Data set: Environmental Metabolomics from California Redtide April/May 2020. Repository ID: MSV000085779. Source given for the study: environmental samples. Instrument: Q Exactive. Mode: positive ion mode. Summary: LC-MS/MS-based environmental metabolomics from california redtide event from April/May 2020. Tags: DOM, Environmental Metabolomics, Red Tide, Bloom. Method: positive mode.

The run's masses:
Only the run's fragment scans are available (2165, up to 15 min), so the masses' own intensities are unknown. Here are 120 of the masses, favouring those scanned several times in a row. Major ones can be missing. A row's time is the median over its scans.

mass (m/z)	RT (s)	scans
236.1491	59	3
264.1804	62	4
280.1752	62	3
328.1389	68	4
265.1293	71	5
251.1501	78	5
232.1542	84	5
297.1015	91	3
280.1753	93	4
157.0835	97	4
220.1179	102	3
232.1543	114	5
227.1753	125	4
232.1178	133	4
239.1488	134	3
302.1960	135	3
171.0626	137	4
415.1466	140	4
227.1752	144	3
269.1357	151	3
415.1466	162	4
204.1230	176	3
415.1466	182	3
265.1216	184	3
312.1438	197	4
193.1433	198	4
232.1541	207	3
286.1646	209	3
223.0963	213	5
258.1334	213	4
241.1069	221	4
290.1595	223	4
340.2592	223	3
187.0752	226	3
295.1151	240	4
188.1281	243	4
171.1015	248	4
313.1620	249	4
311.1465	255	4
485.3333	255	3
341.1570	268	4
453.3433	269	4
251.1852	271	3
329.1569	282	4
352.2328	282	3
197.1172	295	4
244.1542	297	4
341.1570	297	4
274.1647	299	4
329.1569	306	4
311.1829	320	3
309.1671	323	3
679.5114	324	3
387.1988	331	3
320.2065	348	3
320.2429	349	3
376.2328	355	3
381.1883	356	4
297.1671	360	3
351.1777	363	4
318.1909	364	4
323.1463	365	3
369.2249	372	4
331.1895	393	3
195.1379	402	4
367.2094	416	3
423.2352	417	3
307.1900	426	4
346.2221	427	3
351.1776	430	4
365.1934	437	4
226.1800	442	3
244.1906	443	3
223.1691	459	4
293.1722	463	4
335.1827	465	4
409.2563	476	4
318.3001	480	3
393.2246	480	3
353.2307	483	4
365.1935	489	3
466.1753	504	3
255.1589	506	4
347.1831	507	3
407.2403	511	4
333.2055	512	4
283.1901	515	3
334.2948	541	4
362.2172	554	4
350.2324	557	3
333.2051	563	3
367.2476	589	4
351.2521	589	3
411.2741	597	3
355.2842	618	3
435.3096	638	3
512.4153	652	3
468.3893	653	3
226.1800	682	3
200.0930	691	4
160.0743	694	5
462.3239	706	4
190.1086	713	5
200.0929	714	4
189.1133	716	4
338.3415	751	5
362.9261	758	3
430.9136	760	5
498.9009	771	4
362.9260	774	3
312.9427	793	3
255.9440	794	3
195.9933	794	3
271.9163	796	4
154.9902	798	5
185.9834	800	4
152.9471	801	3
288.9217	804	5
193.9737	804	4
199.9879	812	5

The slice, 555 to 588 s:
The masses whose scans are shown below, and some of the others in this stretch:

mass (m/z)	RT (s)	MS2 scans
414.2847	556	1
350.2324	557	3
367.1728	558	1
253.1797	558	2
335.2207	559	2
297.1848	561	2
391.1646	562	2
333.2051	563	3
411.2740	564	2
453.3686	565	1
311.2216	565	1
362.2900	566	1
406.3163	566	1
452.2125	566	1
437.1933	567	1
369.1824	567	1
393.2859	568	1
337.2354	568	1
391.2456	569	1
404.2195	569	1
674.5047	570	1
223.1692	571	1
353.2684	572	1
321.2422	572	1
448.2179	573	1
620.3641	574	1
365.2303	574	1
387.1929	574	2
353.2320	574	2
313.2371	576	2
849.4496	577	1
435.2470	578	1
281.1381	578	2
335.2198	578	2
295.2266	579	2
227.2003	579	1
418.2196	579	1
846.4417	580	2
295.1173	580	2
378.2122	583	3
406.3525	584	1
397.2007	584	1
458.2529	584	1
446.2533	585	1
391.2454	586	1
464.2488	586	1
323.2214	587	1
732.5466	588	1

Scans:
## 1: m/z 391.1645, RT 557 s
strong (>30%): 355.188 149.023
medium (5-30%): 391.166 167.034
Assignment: C20H29ClNaO4+; most likely C20H29ClO4 as [M+Na]+. No structure assigned.

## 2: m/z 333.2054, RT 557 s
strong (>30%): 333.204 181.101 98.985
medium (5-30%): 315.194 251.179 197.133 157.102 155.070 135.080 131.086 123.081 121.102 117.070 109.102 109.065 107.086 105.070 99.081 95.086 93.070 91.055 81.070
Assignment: By mass alone: 157.102 C12H13+, 155.070 C8H11O3+, 135.080 C9H11O+, 131.086 C10H11+, 117.070 C9H9+, 109.102 C8H13+, 109.065 C7H9O+, 107.086 C8H11+, 105.070 C8H9+, 99.081 C6H11O+, 95.086 C7H11+, 93.070 C7H9+, 91.055 C7H7+, 81.070 C6H9+. Commonly read as 91.055 (benzyl or tropylium), though other structures fit. No confident formula. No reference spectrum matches.

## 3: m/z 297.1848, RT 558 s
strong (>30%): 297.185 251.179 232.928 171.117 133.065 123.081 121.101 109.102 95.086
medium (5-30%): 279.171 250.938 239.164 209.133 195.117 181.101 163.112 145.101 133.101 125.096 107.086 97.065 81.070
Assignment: The ion is C20H25O2+. Confidence 1.00.
Peak assignments:
81.070 = C6H9+
95.086 = C7H11+
97.065 = C6H9O+
107.086 = C8H11+ loss of C12H14O2
109.102 = C8H13+ loss of C12H12O2
125.096 = C8H13O+ loss of C12H12O
133.065 = C9H9O+ loss of C11H16O
133.101 = C10H13+ loss of C10H12O2
145.101 = C11H13+ loss of C9H12O2
163.112 = C11H15O+ loss of C9H10O
171.117 = C13H15+ loss of C7H10O2
181.101 = C14H13+ loss of C6H12O2
195.117 = C15H15+ loss of C5H10O2
209.133 = C16H17+ loss of C4H8O2
251.179 = C19H23+ loss of CH2O2
297.185 = precursor

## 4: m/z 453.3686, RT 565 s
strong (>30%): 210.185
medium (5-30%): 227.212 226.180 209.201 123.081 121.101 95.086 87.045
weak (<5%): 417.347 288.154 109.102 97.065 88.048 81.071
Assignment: Ion formula probably C26H49N2O4+. Confidence 0.87.
Peak assignments:
81.071 = C6H9+
87.045 = C4H7O2+
95.086 = C7H11+
97.065 = C6H9O+
109.102 = C8H13+
210.185 = C13H24NO+
227.212 = C13H27N2O+

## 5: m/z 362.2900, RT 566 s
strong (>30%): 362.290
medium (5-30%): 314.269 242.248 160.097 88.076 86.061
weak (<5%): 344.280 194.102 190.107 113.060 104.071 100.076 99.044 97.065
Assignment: The ion is C19H40NO5+. Confidence 0.99.
Peak assignments:
86.061 = C4H8NO+
88.076 = C4H10NO+
97.065 = C6H9O+
99.044 = C5H7O2+
100.076 = C5H10NO+
104.071 = C4H10NO2+
113.060 = C6H9O2+
160.097 = C7H14NO3+
190.107 = C8H16NO4+ loss of C11H24O
194.102 = C7H16NO5+ loss of C12H24
242.248 = C15H32NO+ loss of C4H8O4
344.280 = C19H38NO4+ loss of H2O
362.290 = precursor

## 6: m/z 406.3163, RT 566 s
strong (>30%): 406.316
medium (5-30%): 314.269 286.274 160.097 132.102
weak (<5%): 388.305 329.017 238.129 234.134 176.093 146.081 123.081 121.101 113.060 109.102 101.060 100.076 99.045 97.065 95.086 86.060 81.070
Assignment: Ion formula probably C21H44NO6+. Confidence 0.80.
Peak assignments:
81.070 = C6H9+
86.060 = C4H8NO+
95.086 = C7H11+
97.065 = C6H9O+
99.045 = C5H7O2+
100.076 = C5H10NO+
101.060 = C5H9O2+
109.102 = C8H13+
113.060 = C6H9O2+
132.102 = C6H14NO2+
146.081 = C6H12NO3+
160.097 = C7H14NO3+
176.093 = C7H14NO4+
234.134 = C10H20NO5+ loss of C11H24O
238.129 = C9H20NO6+ loss of C12H24
286.274 = C17H36NO2+ loss of C4H8O4
406.316 = precursor

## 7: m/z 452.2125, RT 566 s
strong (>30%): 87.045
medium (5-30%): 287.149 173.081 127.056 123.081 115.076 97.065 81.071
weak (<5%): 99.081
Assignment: Ranked ion formulas (unconfirmed): C19H34NO11+, score 0.90. The first would be C19H30O11 as [M+NH4]+. If C19H34NO11+: assigned ions: 287.149 C14H23O6+, 173.081 C8H13O4+, 115.076 C6H11O2+, 99.081 C6H11O+, 97.065 C6H9O+, 87.045 C4H7O2+, 81.071 C6H9+. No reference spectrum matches.

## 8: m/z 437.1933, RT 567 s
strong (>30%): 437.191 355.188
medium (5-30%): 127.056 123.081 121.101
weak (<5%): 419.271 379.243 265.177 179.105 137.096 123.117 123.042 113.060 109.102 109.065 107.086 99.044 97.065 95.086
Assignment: By mass alone: 123.117 C9H15+, 109.102 C8H13+, 109.065 C7H9O+, 107.086 C8H11+, 97.065 C6H9O+, 95.086 C7H11+. No confident formula. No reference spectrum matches.

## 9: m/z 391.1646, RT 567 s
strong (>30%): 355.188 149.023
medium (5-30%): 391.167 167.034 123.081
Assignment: C20H29ClNaO4+; most likely C20H29ClO4 as [M+Na]+. No structure assigned. Confidence 0.96.
Peak assignments:
149.023 = C8H5O3+
167.034 = C8H7O4+
355.188 = C20H28NaO4+ loss of HCl
391.167 = precursor

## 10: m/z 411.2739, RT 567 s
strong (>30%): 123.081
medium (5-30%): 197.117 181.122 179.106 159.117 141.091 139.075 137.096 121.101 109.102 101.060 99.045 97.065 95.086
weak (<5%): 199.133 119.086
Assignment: Ion formula probably C23H39O6+. Confidence 0.61.
Peak assignments:
95.086 = C7H11+
97.065 = C6H9O+
99.045 = C5H7O2+
101.060 = C5H9O2+
109.102 = C8H13+
119.086 = C9H11+
139.075 = C8H11O2+
141.091 = C8H13O2+
159.117 = C12H15+
181.122 = C11H17O2+
199.133 = C11H19O3+

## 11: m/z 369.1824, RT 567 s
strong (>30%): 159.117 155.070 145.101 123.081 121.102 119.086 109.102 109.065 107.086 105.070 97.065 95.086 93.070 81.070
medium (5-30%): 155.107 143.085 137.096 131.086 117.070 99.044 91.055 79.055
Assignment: Ranked ion formulas (unconfirmed): C19H30O5P+, score 0.75. The first would be C19H29O5P as [M+H]+. If C19H30O5P+: fragments: 159.117 C12H15+, 155.107 C9H15O2+, 145.101 C11H13+, 143.085 C11H11+, 131.086 C10H11+, 119.086 C9H11+, 117.070 C9H9+, 109.102 C8H13+, 109.065 C7H9O+, 107.086 C8H11+, 105.070 C8H9+, 99.044 C5H7O2+, 97.065 C6H9O+, 95.086 C7H11+, 93.070 C7H9+, 91.055 C7H7+, 81.070 C6H9+, 79.055 C6H7+. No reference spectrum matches.

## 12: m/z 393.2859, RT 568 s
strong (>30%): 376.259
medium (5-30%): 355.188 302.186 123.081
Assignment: Ion formula probably C21H37N4O3+. Confidence 0.79.
Peak assignments:
376.259 = C21H34N3O3+ loss of NH3

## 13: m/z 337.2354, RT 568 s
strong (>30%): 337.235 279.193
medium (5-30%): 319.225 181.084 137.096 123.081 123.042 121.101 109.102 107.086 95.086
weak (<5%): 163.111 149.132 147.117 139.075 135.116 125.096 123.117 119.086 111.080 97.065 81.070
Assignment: By mass alone: 149.132 C11H17+, 147.117 C11H15+, 125.096 C8H13O+, 123.117 C9H15+, 119.086 C9H11+, 111.080 C7H11O+, 109.102 C8H13+, 107.086 C8H11+, 97.065 C6H9O+, 95.086 C7H11+, 81.070 C6H9+. No confident formula. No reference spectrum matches.

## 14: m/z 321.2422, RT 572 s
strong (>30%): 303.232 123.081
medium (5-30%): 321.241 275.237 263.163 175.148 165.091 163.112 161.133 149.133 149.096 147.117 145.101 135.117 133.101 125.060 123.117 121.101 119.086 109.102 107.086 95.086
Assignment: C20H33O3+; most likely C20H32O3 as [M+H]+. No structure assigned. Confidence 0.86.
Structure candidates for C20H32O3 [M+H]+, most likely first:
12,15-Epoxy-13,14-dimethyloctadeca-12,14,16-trienoic acid, CC=Cc1oc(CCCCCCCCCCC(=O)O)c(C)c1C (0.40)
6-Oxocativic acid, CC1=CC(=O)C2C(C)(C)CCCC2(C)C1CCC(C)CC(=O)O (0.06)
other (0.54)
Peak assignments:
95.086 = C7H11+
107.086 = C8H11+
109.102 = C8H13+
119.086 = C9H11+
123.117 = C9H15+ loss of C11H18O3
125.060 = C7H9O2+ loss of C13H24O
133.101 = C10H13+ loss of C10H20O3
135.117 = C10H15+ loss of C10H18O3
145.101 = C11H13+ loss of C9H20O3
147.117 = C11H15+ loss of C9H18O3
149.096 = C10H13O+ loss of C10H20O2
149.133 = C11H17+ loss of C9H16O3
161.133 = C12H17+ loss of C8H16O3
163.112 = C11H15O+ loss of C9H18O2
165.091 = C10H13O2+ loss of C10H20O
175.148 = C13H19+ loss of C7H14O3
275.237 = C19H31O+ loss of CH2O2
321.241 = precursor

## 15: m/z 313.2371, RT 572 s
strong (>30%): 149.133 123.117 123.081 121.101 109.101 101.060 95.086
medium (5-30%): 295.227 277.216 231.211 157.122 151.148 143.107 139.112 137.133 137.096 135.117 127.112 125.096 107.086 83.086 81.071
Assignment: C18H33O4+; most likely C18H32O4 as [M+H]+. No structure assigned. Confidence 0.73.
Peak assignments:
81.071 = C6H9+
83.086 = C6H11+
95.086 = C7H11+
101.060 = C5H9O2+
107.086 = C8H11+
109.101 = C8H13+
123.117 = C9H15+ loss of C9H18O4
125.096 = C8H13O+ loss of C10H20O3
127.112 = C8H15O+ loss of C10H18O3
135.117 = C10H15+ loss of C8H18O4
137.133 = C10H17+ loss of C8H16O4
139.112 = C9H15O+ loss of C9H18O3
143.107 = C8H15O2+ loss of C10H18O2
149.133 = C11H17+ loss of C7H16O4
151.148 = C11H19+ loss of C7H14O4
157.122 = C9H17O2+ loss of C9H16O2
231.211 = C17H27+
277.216 = C18H29O2+ loss of 2 H2O

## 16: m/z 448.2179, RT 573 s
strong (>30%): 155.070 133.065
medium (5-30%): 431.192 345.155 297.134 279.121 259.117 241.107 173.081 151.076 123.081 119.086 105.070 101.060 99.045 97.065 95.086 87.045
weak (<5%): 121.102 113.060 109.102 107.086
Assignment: Ion formula probably C20H34NO10+. The call may need more than this one scan. Confidence 0.60.
Peak assignments:
87.045 = C4H7O2+
95.086 = C7H11+
97.065 = C6H9O+
99.045 = C5H7O2+
101.060 = C5H9O2+
105.070 = C8H9+
107.086 = C8H11+
109.102 = C8H13+
113.060 = C6H9O2+
119.086 = C9H11+
133.065 = C9H9O+
151.076 = C9H11O2+
155.070 = C8H11O3+
173.081 = C8H13O4+
241.107 = C12H17O5+
297.134 = C15H21O6+ loss of C5H13NO4
345.155 = C16H25O8+ loss of C4H9NO2
431.192 = C20H31O10+ loss of NH3

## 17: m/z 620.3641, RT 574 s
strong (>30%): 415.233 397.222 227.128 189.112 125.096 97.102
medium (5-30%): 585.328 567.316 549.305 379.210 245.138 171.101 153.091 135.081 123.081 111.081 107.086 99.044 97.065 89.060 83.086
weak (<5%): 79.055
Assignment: Ion formula probably C30H54NO12+.
Peak assignments:
79.055 = C6H7+
83.086 = C6H11+
89.060 = C4H9O2+
97.065 = C6H9O+
97.102 = C7H13+
99.044 = C5H7O2+
107.086 = C8H11+
111.081 = C7H11O+
125.096 = C8H13O+
135.081 = C9H11O+
153.091 = C9H13O2+
171.101 = C9H15O3+
189.112 = C9H17O4+
227.128 = C12H19O4+
397.222 = C21H33O7+
415.233 = C21H35O8+
567.316 = C30H47O10+ loss of 2 H2O + NH3
585.328 = C30H49O11+ loss of H2O + NH3

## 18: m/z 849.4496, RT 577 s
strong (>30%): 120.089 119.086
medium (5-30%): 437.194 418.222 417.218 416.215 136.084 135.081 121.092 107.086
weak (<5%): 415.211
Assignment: By mass alone: 135.081 C9H11O+, 119.086 C9H11+, 107.086 C8H11+. No confident formula. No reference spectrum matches.

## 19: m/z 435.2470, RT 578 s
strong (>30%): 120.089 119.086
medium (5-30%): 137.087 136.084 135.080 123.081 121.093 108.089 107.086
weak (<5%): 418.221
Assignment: By mass alone: 135.080 C9H11O+, 119.086 C9H11+, 107.086 C8H11+. No confident formula. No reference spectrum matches.

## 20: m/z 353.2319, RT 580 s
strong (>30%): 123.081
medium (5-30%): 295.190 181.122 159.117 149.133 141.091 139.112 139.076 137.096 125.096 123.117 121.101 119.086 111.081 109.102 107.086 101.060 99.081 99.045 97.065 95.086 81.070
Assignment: C20H33O5+; most likely C20H32O5 as [M+H]+. No structure assigned. Confidence 0.75.
Peak assignments:
81.070 = C6H9+
95.086 = C7H11+
97.065 = C6H9O+
99.045 = C5H7O2+
99.081 = C6H11O+
101.060 = C5H9O2+
107.086 = C8H11+
109.102 = C8H13+
111.081 = C7H11O+
119.086 = C9H11+
123.117 = C9H15+
125.096 = C8H13O+
139.076 = C8H11O2+
139.112 = C9H15O+
141.091 = C8H13O2+
149.133 = C11H17+
159.117 = C12H15+ loss of C8H18O5
181.122 = C11H17O2+ loss of C9H16O3
295.190 = C17H27O4+ loss of C3H6O

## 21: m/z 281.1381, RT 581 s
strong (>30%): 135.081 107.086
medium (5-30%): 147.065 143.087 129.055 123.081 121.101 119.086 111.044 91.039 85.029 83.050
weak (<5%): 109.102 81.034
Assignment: The ion is C15H21O5+. Confidence 0.99.
Structure candidates for C15H22O6 [M+H-H2O]+, most likely first:
Cc1ccc(C2OC(CO)C(O)C(C(O)CO)O2)cc1C (0.09)
Cc1ccc(C2OCC(O)C(C(O)C(O)CO)O2)c(C)c1 (0.05)
other (0.86)
Peak assignments:
81.034 = C5H5O+
83.050 = C5H7O+ loss of C10H14O4
85.029 = C4H5O2+ loss of C11H16O3
91.039 = C3H7O3+ loss of C12H14O2
107.086 = C8H11+ loss of C7H10O5
109.102 = C8H13+ loss of C7H8O5
111.044 = C6H7O2+ loss of C9H14O3
119.086 = C9H11+ loss of C6H10O5
129.055 = C6H9O3+ loss of C9H12O2
135.081 = C9H11O+ loss of C6H10O4
147.065 = C6H11O4+ loss of C9H10O

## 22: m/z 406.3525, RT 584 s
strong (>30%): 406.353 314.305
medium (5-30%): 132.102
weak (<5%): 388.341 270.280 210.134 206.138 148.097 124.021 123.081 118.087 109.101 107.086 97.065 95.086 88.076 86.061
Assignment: The ion is C22H48NO5+. Confidence 0.99.
Peak assignments:
86.061 = C4H8NO+
88.076 = C4H10NO+
95.086 = C7H11+
97.065 = C6H9O+
107.086 = C8H11+
109.101 = C8H13+
118.087 = C5H12NO2+
132.102 = C6H14NO2+
148.097 = C6H14NO3+
206.138 = C9H20NO4+
210.134 = C8H20NO5+ loss of C14H28
270.280 = C17H36NO+ loss of C5H12O4
314.305 = C19H40NO2+ loss of C3H8O3
406.353 = precursor

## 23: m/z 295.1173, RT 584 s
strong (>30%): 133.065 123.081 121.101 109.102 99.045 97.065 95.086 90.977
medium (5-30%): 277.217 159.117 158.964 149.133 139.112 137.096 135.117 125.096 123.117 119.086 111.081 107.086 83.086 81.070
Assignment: The ion is C15H19O6+. Confidence 0.98.
Peak assignments:
81.070 = C6H9+
83.086 = C6H11+
95.086 = C7H11+
97.065 = C6H9O+ loss of C9H10O5
99.045 = C5H7O2+ loss of C10H12O4
107.086 = C8H11+ loss of C7H8O6
109.102 = C8H13+ loss of C7H6O6
111.081 = C7H11O+ loss of C8H8O5
119.086 = C9H11+ loss of C6H8O6
123.117 = C9H15+ loss of C6H4O6
125.096 = C8H13O+ loss of C7H6O5
133.065 = C9H9O+ loss of C6H10O5
135.117 = C10H15+ loss of C5H4O6
139.112 = C9H15O+ loss of C6H4O5
149.133 = C11H17+ loss of C4H2O6
159.117 = C12H15+ loss of C3H4O6

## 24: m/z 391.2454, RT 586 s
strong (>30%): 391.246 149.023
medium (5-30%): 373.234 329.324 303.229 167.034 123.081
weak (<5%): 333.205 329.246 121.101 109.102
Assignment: C21H36NaO5+; most likely C21H36O5 as [M+Na]+. No structure assigned. Confidence 0.96.
Peak assignments:
109.102 = C8H13+
149.023 = C8H5O3+
167.034 = C8H7O4+
303.229 = C18H32NaO2+ loss of C3H4O3
329.246 = C20H34NaO2+ loss of CH2O3
333.205 = C18H30NaO4+ loss of C3H6O
391.246 = precursor

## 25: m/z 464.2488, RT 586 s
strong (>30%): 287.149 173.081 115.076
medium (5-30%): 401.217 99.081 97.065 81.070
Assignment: Ion formula probably C21H38NO10+. Confidence 0.64.
Peak assignments:
81.070 = C6H9+
97.065 = C6H9O+
99.081 = C6H11O+
115.076 = C6H11O2+
173.081 = C8H13O4+
401.217 = C20H33O8+ loss of CH5NO2

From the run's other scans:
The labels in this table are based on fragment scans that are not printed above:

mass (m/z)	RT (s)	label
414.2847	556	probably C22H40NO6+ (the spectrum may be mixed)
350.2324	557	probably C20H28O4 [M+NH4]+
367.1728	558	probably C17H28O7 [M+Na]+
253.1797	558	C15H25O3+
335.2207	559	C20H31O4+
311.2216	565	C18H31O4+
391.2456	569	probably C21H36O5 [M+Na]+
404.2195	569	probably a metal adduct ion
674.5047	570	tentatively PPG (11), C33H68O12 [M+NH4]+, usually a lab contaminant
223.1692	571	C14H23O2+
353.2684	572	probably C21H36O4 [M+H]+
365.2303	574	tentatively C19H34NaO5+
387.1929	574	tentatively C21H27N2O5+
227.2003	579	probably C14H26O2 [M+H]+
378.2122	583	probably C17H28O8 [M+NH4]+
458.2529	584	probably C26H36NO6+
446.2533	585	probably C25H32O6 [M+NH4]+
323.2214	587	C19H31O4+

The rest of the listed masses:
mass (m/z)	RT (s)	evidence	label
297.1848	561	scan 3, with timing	probably [M+H-2H2O]+ of the molecule that gives 350.2324 (C20H28O4)
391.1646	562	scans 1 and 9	probably C20H29ClO4 [M+Na]+
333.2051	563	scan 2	no label
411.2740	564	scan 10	tentatively C23H39O6+
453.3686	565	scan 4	tentatively C26H49N2O4+
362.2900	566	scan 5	C19H40NO5+
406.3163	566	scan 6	tentatively C21H44NO6+
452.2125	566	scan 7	no label
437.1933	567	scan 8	no label
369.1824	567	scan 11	no label
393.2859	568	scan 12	tentatively C21H37N4O3+
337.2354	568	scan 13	no label
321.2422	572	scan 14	probably C20H32O3 [M+H]+
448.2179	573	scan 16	tentatively C20H34NO10+
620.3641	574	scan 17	tentatively C30H54NO12+
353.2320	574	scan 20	probably C20H32O5 [M+H]+
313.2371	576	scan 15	probably C18H32O4 [M+H]+
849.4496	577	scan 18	no label
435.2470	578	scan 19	no label
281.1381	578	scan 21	C15H21O5+
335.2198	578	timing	probably [M+Na]+ of the molecule that gives 313.2371 (C18H32O4)
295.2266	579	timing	probably [M+H-H2O]+ of the molecule that gives 313.2371 (C18H32O4)
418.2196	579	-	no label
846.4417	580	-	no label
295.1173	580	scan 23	C15H19O6+
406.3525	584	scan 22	C22H48NO5+
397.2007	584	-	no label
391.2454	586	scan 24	probably C21H36O5 [M+Na]+
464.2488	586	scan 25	tentatively C21H38NO10+
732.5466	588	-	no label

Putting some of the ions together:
- At 557 s, 2 masses probably come from one molecule, C20H28O4: 350.2324 [M+NH4]+ and 297.1848 [M+H-2H2O]+.
- At 576 s, 3 masses probably come from one molecule, C18H32O4: 313.2371 [M+H]+, 335.2198 [M+Na]+ and 295.2266 [M+H-H2O]+.